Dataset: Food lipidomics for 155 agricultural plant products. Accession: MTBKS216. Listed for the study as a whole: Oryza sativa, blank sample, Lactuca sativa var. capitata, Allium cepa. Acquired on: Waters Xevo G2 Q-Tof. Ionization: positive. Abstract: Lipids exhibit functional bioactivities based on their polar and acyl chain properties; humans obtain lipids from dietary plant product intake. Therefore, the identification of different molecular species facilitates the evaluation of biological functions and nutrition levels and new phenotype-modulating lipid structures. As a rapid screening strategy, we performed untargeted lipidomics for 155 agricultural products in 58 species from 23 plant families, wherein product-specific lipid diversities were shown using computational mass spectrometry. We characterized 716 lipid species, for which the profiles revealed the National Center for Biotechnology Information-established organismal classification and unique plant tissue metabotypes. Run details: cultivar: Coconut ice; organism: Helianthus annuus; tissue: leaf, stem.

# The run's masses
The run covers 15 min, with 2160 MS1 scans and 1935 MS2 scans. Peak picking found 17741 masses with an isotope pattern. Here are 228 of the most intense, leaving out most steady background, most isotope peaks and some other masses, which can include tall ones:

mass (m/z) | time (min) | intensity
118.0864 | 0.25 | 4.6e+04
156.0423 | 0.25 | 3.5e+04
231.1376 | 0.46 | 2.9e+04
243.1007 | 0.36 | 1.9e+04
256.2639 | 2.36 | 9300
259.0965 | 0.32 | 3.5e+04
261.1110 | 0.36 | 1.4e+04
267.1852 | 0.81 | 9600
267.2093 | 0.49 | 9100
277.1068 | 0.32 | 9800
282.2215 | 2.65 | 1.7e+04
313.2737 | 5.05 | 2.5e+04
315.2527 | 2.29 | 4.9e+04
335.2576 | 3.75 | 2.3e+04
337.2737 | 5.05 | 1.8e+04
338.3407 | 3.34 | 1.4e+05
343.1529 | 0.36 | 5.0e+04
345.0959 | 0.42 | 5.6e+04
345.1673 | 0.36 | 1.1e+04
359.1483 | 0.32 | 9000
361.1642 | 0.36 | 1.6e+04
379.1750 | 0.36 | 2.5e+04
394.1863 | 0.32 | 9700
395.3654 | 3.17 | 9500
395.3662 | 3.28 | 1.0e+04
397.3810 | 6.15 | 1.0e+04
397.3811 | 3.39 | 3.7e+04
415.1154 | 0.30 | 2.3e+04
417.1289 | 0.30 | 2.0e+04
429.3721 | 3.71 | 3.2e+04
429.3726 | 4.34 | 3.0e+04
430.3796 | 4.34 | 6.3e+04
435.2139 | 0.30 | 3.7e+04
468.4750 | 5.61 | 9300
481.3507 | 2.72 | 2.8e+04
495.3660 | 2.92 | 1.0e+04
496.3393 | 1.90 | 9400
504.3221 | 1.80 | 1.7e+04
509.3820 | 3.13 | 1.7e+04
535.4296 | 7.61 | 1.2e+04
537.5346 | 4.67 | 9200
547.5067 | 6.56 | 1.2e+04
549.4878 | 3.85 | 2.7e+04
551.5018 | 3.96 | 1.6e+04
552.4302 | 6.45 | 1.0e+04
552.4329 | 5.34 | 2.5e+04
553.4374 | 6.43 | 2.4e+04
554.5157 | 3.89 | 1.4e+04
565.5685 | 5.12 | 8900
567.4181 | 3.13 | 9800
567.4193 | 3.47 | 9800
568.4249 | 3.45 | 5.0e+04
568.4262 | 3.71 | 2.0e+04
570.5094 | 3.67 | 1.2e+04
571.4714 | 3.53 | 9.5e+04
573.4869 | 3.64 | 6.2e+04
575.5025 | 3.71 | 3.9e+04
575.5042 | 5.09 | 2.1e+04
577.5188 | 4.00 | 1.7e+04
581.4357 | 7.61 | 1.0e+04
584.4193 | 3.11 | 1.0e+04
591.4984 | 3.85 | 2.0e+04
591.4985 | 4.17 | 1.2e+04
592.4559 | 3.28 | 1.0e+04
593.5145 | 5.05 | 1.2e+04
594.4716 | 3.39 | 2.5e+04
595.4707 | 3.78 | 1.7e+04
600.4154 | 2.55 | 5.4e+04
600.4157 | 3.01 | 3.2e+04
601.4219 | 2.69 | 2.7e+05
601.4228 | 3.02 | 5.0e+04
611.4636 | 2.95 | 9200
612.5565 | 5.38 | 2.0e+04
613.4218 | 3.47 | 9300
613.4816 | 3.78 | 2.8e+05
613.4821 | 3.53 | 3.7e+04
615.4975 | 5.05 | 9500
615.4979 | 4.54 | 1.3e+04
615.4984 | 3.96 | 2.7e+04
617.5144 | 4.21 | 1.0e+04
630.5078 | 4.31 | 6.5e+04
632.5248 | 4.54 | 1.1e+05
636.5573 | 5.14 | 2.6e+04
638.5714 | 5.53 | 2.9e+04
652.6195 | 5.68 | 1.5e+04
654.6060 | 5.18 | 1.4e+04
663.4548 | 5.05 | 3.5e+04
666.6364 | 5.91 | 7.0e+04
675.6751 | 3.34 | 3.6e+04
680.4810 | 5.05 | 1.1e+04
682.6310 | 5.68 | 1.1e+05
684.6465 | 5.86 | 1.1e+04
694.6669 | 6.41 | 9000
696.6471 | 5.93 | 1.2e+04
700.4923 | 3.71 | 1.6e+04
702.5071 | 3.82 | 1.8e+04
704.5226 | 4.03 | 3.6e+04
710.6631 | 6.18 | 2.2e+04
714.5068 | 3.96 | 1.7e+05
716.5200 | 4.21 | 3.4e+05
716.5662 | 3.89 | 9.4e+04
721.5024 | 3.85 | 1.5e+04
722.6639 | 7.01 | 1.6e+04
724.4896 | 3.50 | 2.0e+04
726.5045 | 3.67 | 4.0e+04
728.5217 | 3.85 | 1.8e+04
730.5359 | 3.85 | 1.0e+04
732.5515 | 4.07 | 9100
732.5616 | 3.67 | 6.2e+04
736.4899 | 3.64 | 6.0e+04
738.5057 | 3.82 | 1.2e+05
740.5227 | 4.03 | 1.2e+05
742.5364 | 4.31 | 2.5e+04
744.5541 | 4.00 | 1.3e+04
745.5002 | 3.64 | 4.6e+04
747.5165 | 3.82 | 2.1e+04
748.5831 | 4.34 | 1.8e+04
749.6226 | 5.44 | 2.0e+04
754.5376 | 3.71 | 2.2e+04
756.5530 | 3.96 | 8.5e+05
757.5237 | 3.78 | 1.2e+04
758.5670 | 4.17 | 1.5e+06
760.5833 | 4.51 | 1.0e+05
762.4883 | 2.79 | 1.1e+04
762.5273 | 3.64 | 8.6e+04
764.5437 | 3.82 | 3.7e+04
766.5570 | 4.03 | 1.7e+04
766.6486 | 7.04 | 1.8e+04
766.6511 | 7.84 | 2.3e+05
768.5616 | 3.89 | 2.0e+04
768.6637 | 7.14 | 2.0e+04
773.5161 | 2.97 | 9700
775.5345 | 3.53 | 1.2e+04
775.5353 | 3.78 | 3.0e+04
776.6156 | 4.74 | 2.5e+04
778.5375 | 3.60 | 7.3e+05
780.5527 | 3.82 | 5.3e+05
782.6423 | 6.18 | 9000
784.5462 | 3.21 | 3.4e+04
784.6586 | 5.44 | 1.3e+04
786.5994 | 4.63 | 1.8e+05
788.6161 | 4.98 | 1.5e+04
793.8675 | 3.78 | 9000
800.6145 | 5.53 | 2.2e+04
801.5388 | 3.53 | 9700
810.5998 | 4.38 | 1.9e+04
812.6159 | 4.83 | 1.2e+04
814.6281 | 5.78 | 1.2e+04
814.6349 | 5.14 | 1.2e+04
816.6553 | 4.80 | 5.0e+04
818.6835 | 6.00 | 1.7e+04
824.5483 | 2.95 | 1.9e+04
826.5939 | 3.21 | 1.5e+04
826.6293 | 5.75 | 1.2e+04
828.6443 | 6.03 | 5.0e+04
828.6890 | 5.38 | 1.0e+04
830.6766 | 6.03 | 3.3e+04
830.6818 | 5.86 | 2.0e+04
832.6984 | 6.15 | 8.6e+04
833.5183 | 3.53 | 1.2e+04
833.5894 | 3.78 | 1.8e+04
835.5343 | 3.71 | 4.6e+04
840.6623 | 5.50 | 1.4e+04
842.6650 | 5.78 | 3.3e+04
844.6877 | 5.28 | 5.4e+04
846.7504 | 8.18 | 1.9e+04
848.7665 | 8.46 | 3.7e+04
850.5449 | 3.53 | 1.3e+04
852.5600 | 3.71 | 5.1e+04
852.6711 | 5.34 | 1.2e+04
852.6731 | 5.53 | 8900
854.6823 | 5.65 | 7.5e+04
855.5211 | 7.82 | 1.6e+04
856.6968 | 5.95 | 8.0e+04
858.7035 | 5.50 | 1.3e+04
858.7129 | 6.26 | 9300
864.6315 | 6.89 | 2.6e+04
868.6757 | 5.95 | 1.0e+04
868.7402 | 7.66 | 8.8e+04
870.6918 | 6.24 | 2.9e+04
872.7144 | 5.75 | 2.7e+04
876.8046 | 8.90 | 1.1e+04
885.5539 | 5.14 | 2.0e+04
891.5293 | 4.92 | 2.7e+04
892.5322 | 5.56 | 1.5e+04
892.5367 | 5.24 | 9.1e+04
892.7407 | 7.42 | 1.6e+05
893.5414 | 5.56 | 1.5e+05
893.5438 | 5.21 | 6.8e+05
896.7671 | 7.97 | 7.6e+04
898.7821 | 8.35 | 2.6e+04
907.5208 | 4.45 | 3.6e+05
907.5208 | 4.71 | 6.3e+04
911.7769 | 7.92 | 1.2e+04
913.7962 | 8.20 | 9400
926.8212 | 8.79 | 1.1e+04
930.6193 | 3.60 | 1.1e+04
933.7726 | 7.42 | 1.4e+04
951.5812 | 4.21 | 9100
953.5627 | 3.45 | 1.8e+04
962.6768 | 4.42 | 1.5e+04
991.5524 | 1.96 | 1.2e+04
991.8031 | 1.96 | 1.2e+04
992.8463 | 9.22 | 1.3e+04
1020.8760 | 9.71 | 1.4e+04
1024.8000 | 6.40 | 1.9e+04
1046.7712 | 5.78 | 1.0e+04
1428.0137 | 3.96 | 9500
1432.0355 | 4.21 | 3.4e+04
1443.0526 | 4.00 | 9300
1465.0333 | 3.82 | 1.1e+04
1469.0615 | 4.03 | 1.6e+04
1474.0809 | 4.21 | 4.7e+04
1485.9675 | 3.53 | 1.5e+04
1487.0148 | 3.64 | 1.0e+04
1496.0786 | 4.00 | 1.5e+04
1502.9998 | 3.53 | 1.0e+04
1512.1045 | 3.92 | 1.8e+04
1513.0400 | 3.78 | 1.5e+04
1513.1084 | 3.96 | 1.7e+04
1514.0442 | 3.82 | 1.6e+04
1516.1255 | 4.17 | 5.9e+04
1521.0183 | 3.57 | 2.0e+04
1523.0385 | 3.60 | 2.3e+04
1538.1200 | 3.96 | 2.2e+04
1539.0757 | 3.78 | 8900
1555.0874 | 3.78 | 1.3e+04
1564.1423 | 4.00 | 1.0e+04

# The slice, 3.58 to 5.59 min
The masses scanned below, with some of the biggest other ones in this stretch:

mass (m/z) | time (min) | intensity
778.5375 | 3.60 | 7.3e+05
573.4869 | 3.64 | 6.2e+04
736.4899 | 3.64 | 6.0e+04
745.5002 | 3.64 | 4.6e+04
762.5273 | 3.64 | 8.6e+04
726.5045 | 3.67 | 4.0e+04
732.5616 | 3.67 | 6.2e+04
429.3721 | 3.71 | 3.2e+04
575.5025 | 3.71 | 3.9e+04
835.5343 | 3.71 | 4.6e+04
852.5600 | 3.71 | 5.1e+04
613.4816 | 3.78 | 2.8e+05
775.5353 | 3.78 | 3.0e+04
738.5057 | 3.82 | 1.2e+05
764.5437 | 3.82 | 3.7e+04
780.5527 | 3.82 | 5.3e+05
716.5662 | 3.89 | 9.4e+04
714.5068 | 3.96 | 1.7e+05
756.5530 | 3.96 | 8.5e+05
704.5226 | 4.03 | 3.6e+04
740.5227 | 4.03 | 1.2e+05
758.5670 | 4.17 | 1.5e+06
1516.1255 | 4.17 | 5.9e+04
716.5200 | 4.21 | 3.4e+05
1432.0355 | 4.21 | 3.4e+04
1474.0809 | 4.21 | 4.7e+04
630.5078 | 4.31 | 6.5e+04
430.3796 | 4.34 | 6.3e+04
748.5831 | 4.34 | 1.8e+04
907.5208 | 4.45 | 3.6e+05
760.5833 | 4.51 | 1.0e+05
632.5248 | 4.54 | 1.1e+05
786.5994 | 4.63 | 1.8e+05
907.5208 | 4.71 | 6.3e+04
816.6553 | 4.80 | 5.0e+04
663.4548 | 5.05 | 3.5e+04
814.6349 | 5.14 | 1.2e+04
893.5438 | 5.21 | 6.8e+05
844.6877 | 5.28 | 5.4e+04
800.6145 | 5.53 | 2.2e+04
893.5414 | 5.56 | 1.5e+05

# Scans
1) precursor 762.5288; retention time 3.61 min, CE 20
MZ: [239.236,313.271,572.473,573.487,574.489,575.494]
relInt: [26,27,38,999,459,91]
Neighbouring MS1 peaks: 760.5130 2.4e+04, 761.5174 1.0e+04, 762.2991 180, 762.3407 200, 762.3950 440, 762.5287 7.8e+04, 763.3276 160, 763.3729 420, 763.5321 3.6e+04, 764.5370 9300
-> [M+NH4]+ of PG 34:3, C40H73O10P (rule-based lipid annotation).
Annotated peaks:
m/z 573.487 C37H65O4+

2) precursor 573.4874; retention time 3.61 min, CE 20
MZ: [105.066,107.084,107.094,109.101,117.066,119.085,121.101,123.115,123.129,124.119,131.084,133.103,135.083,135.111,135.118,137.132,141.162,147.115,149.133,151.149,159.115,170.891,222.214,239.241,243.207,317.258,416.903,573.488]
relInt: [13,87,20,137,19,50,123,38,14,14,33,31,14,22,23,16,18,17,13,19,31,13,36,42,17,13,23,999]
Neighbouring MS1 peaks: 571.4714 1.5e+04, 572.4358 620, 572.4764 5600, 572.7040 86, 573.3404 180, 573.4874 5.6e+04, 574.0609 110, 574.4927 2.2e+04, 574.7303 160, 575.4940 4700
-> Comes out with scan 1, whose fragments include this mass, so it may be a piece broken off in the ion source. Without that clue: Best ion formula, uncertain: C37H65O4+. A better scan would help confirm this. (p = 0.81).
Annotated peaks:
m/z 107.084 C8H11+
m/z 109.101 C8H13+
m/z 119.085 C9H11+
m/z 121.101 C9H13+
m/z 123.115 C9H15+
m/z 131.084 C10H11+
m/z 133.103 C10H13+
m/z 135.118 C10H15+
m/z 137.132 C10H17+
m/z 147.115 C11H15+
m/z 149.133 C11H17+
m/z 151.149 C11H19+
m/z 573.488 C37H65O4+ (precursor)

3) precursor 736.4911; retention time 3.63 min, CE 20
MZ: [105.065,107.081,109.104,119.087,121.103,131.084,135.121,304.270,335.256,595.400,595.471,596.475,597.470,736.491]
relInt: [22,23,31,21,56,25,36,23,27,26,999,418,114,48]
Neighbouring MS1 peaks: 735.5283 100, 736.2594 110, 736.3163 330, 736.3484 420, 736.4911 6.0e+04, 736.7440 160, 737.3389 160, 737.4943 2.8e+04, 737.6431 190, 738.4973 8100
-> Fragments are those of a phosphatidylethanolamine. Mass fits PE 36:6, C41H70NO8P, as [M+H]+.
Annotated peaks:
m/z 121.103 C9H13+
m/z 595.471 C39H63O4+
m/z 736.491 C41H71NO8P+ (precursor)

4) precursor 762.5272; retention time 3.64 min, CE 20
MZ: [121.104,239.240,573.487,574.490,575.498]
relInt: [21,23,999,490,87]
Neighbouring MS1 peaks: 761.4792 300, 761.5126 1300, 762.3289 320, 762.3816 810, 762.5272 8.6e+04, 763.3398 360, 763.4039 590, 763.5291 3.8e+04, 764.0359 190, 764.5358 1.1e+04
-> phosphatidylglycerol (or its isomer BMP); PG 34:3; C40H73O10P; [M+NH4]+. Sum composition; the individual chains are not resolved.
Annotated peaks:
m/z 573.487 C37H65O4+

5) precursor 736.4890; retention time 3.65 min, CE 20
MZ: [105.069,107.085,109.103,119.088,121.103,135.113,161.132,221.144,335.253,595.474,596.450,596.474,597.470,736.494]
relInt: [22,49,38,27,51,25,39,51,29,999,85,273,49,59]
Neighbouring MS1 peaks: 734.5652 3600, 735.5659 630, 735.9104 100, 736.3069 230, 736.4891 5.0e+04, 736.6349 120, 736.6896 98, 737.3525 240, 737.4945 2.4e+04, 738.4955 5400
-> [M+H]+ of PE 36:6, C41H70NO8P (rule-based lipid annotation).
Annotated peaks:
m/z 107.085 C8H11+
m/z 121.103 C9H13+
m/z 595.474 C39H63O4+
m/z 736.494 C41H71NO8P+ (precursor)

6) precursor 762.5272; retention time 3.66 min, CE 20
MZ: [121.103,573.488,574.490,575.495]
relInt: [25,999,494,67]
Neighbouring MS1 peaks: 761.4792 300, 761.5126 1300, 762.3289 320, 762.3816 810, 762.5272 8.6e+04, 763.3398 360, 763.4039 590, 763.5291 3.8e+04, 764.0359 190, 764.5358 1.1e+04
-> phosphatidylglycerol (or its isomer BMP); PG 34:3; C40H73O10P; [M+NH4]+.
Annotated peaks:
m/z 573.488 C37H65O4+

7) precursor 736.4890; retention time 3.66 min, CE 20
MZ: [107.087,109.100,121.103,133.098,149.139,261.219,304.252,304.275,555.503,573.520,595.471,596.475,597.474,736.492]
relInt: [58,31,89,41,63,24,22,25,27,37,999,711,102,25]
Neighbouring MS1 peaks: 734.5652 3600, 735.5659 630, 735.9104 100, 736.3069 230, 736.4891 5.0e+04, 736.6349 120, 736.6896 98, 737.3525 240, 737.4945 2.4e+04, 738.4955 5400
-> phosphatidylethanolamine; PE 36:6; C41H70NO8P; [M+H]+. Sum composition; the individual chains are not resolved.
Annotated peaks:
m/z 107.087 C8H11+
m/z 595.471 C39H63O4+
m/z 596.475 C35H67NO4P+
m/z 736.492 C41H71NO8P+ (precursor)

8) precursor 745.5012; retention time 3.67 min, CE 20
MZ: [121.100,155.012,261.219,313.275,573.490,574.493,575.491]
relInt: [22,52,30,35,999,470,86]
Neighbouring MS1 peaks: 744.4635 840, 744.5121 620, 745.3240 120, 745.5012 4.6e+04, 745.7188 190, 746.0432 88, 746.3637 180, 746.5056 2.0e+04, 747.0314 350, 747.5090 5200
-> Appears at about the same time as scan 1, and the two masses fit one molecule, C40H73O10P, as [M+NH4]+ there and [M+H]+ here. So this ion is probably C40H74O10P+.
Annotated peaks:
m/z 573.490 C37H65O4+

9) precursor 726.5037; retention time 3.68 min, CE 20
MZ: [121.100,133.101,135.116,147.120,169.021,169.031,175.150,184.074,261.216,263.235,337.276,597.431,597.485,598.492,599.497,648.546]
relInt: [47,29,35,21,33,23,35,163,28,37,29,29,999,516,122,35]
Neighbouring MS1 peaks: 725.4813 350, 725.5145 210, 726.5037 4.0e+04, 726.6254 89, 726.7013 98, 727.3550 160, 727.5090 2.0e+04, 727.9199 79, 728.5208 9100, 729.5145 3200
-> Ion formula C40H73NO8P+; adduct and structure open.

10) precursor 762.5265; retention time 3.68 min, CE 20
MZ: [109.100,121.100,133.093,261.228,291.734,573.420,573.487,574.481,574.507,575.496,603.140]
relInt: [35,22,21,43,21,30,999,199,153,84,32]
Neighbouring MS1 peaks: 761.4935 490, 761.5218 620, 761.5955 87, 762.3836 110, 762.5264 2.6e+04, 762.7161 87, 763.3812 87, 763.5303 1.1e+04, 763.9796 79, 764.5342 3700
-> Fragments are those of a phosphatidylglycerol (or its isomer BMP). Mass fits PG 34:3, C40H73O10P, as [M+NH4]+.
Annotated peaks:
m/z 573.487 C37H65O4+
m/z 574.481 C36H64NO4+

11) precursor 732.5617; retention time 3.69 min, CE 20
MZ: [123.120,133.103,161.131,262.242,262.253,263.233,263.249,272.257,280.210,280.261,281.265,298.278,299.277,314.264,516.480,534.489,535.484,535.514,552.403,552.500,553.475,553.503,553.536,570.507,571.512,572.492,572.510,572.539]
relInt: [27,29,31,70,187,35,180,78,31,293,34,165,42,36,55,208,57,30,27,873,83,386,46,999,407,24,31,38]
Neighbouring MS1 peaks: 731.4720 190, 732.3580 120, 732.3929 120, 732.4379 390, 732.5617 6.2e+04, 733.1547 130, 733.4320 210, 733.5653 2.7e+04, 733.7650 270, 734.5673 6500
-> Likely formula C40H77NO10 ([M+H]+, ion C40H78NO10+). (p = 0.96).
Annotated peaks:
m/z 262.253 C18H32N+
m/z 272.257 C16H34NO2+
m/z 280.261 C18H34NO+
m/z 534.489 C34H64NO3+
m/z 535.484 C38H63O+
m/z 552.500 C34H66NO4+
m/z 553.536 C39H69O+
m/z 570.507 C34H68NO5+

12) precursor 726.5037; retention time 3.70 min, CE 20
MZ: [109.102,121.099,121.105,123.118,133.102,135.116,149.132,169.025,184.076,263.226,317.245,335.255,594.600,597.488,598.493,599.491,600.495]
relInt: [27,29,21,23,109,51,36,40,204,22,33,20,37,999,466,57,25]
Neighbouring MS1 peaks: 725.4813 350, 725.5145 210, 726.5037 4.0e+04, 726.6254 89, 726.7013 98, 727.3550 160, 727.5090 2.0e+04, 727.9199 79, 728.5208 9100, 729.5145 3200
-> Ion formula C40H73NO8P+; adduct and structure open. (p = 0.98). Likely class: Glycerophospholipids.
Annotated peaks:
m/z 133.102 C10H13+
m/z 135.116 C10H15+
m/z 169.025 C4H10O5P+

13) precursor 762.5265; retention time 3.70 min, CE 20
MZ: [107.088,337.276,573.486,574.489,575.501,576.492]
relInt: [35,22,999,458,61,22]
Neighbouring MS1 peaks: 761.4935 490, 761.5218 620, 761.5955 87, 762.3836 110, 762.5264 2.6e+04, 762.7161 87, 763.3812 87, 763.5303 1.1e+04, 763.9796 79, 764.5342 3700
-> Level 3: PG 34:3 | C40H73O10P | [M+NH4]+. Sum composition; the individual chains are not resolved.

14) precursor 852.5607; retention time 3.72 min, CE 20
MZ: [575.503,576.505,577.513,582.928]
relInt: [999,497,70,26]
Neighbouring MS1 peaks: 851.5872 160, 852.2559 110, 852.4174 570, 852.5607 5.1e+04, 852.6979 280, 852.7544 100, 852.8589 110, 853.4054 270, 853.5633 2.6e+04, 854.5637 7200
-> [M+NH4]+ of PI 34:2, C43H79O13P (rule-based lipid annotation). Sum composition; the individual chains are not resolved.
Annotated peaks:
m/z 575.503 C37H67O4+

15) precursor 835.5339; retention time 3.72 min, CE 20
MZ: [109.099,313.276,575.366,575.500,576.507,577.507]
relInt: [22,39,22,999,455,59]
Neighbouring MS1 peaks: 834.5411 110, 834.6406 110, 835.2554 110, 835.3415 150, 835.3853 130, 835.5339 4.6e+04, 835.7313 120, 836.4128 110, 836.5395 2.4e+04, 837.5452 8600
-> Appears at about the same time as scan 14, and the two masses fit one molecule, C43H79O13P, as [M+NH4]+ there and [M+H]+ here. A weak lead: PI 34:2, C43H79O13P, [M+H]+. (p = 0.63)

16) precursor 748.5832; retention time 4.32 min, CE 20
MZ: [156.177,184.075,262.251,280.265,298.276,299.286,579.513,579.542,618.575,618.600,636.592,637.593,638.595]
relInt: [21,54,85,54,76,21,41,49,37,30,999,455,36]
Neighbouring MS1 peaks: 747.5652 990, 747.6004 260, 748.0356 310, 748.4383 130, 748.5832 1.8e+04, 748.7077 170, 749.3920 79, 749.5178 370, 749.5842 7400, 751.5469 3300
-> Candidate ion formulas, none certain: C41H83NO8P+ 0.62. Top candidate: [M+H]+ of C41H82NO8P. Under C41H83NO8P+: fragment formulas: 636.592 C40H78NO4+, 579.542 C37H71O4+, 298.276 C18H36NO2+, 280.265 C18H34NO+, 262.251 C18H32N+.

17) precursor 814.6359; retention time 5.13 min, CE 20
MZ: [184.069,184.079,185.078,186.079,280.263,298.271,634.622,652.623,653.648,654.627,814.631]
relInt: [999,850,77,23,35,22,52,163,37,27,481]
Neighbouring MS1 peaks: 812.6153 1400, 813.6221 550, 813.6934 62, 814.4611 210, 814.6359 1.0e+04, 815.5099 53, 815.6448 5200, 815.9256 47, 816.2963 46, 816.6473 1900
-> Ion formula C46H89NO8P+; adduct and structure open. A better scan would help confirm this.

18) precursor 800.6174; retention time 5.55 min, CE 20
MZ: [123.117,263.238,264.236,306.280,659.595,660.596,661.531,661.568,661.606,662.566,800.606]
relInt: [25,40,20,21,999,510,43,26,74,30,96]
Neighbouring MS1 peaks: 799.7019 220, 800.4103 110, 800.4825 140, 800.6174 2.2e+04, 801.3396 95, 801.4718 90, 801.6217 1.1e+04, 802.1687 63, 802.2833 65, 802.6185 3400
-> [M+H]+ of PE 40:2, C45H86NO8P (rule-based lipid annotation). Sum composition; the individual chains are not resolved.
Annotated peaks:
m/z 659.595 C43H79O4+
m/z 660.596 C42H78NO4+

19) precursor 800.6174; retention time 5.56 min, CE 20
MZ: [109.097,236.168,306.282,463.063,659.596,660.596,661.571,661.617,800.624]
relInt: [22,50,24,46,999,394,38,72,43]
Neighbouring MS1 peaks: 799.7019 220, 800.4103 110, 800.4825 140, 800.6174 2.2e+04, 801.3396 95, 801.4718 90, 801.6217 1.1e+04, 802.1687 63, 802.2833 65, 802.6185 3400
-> PE 40:2, C45H86NO8P, [M+H]+; phosphatidylethanolamine by its class-specific fragments.
Annotated peaks:
m/z 659.596 C43H79O4+
m/z 660.596 C42H78NO4+
m/z 661.617 C43H81O4+
m/z 800.624 C45H87NO8P+ (precursor)

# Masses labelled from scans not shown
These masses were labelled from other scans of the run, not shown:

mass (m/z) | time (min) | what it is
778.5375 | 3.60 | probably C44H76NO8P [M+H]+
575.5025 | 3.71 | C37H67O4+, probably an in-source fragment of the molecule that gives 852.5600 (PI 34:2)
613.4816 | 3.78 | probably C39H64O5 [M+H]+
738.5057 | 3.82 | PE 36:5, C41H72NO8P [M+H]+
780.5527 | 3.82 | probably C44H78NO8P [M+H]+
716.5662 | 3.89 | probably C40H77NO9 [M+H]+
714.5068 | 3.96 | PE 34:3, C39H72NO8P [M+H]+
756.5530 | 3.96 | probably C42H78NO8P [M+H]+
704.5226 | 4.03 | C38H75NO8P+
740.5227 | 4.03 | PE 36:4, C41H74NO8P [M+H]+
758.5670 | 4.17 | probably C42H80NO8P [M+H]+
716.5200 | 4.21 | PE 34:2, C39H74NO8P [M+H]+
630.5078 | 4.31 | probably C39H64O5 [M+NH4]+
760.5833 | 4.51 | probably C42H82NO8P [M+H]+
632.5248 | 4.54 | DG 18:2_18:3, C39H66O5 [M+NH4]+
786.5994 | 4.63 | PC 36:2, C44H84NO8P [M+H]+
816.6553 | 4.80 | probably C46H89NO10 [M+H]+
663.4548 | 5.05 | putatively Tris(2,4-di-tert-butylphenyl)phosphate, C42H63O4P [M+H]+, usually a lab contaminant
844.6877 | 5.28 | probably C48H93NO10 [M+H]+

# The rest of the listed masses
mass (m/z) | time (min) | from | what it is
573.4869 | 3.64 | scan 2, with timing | C37H65O4+, probably an in-source fragment of the molecule that gives 762.5273 (PG 34:3 or its isomer BMP)
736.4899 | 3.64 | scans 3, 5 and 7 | PE 36:6, C41H70NO8P [M+H]+
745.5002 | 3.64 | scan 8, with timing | probably [M+H]+ of the molecule that gives 762.5273 (PG 34:3 or its isomer BMP)
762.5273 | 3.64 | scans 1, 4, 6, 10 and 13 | PG 34:3 or its isomer BMP, C40H73O10P [M+NH4]+
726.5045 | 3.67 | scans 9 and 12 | probably C40H73NO8P+
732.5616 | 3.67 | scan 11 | probably C40H77NO10 [M+H]+
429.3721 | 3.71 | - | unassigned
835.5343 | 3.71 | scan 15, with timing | probably [M+H]+ of the molecule that gives 852.5600 (PI 34:2)
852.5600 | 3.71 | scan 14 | PI 34:2, C43H79O13P [M+NH4]+
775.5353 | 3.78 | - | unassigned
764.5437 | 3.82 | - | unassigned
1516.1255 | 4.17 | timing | probably [2M+H]+ of the molecule that gives 758.5670 (C42H80NO8P)
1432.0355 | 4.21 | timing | probably [2M+H]+ of the molecule that gives 716.5200 (PE 34:2)
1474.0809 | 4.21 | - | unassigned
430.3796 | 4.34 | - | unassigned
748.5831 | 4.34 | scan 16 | unassigned
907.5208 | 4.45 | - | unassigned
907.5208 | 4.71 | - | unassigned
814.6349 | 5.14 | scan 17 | probably C46H89NO8P+
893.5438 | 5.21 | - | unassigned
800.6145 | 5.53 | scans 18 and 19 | PE 40:2, C45H86NO8P [M+H]+
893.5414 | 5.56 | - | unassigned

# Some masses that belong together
- At 3.64 min, 3 masses probably come from one molecule, PG 34:3 or its isomer BMP (C40H73O10P): 762.5273 [M+NH4]+, 745.5002 [M+H]+ and 573.4869 fragment.
- At 3.71 min, 3 masses probably come from one molecule, PI 34:2 (C43H79O13P): 852.5600 [M+NH4]+, 835.5343 [M+H]+ and 575.5025 fragment.
- At 4.17 min, 2 masses probably come from one molecule, C42H80NO8P: 758.5670 [M+H]+ and 1516.1255 [2M+H]+.
- At 4.21 min, 2 masses probably come from one molecule, PE 34:2 (C39H74NO8P): 716.5200 [M+H]+ and 1432.0355 [2M+H]+.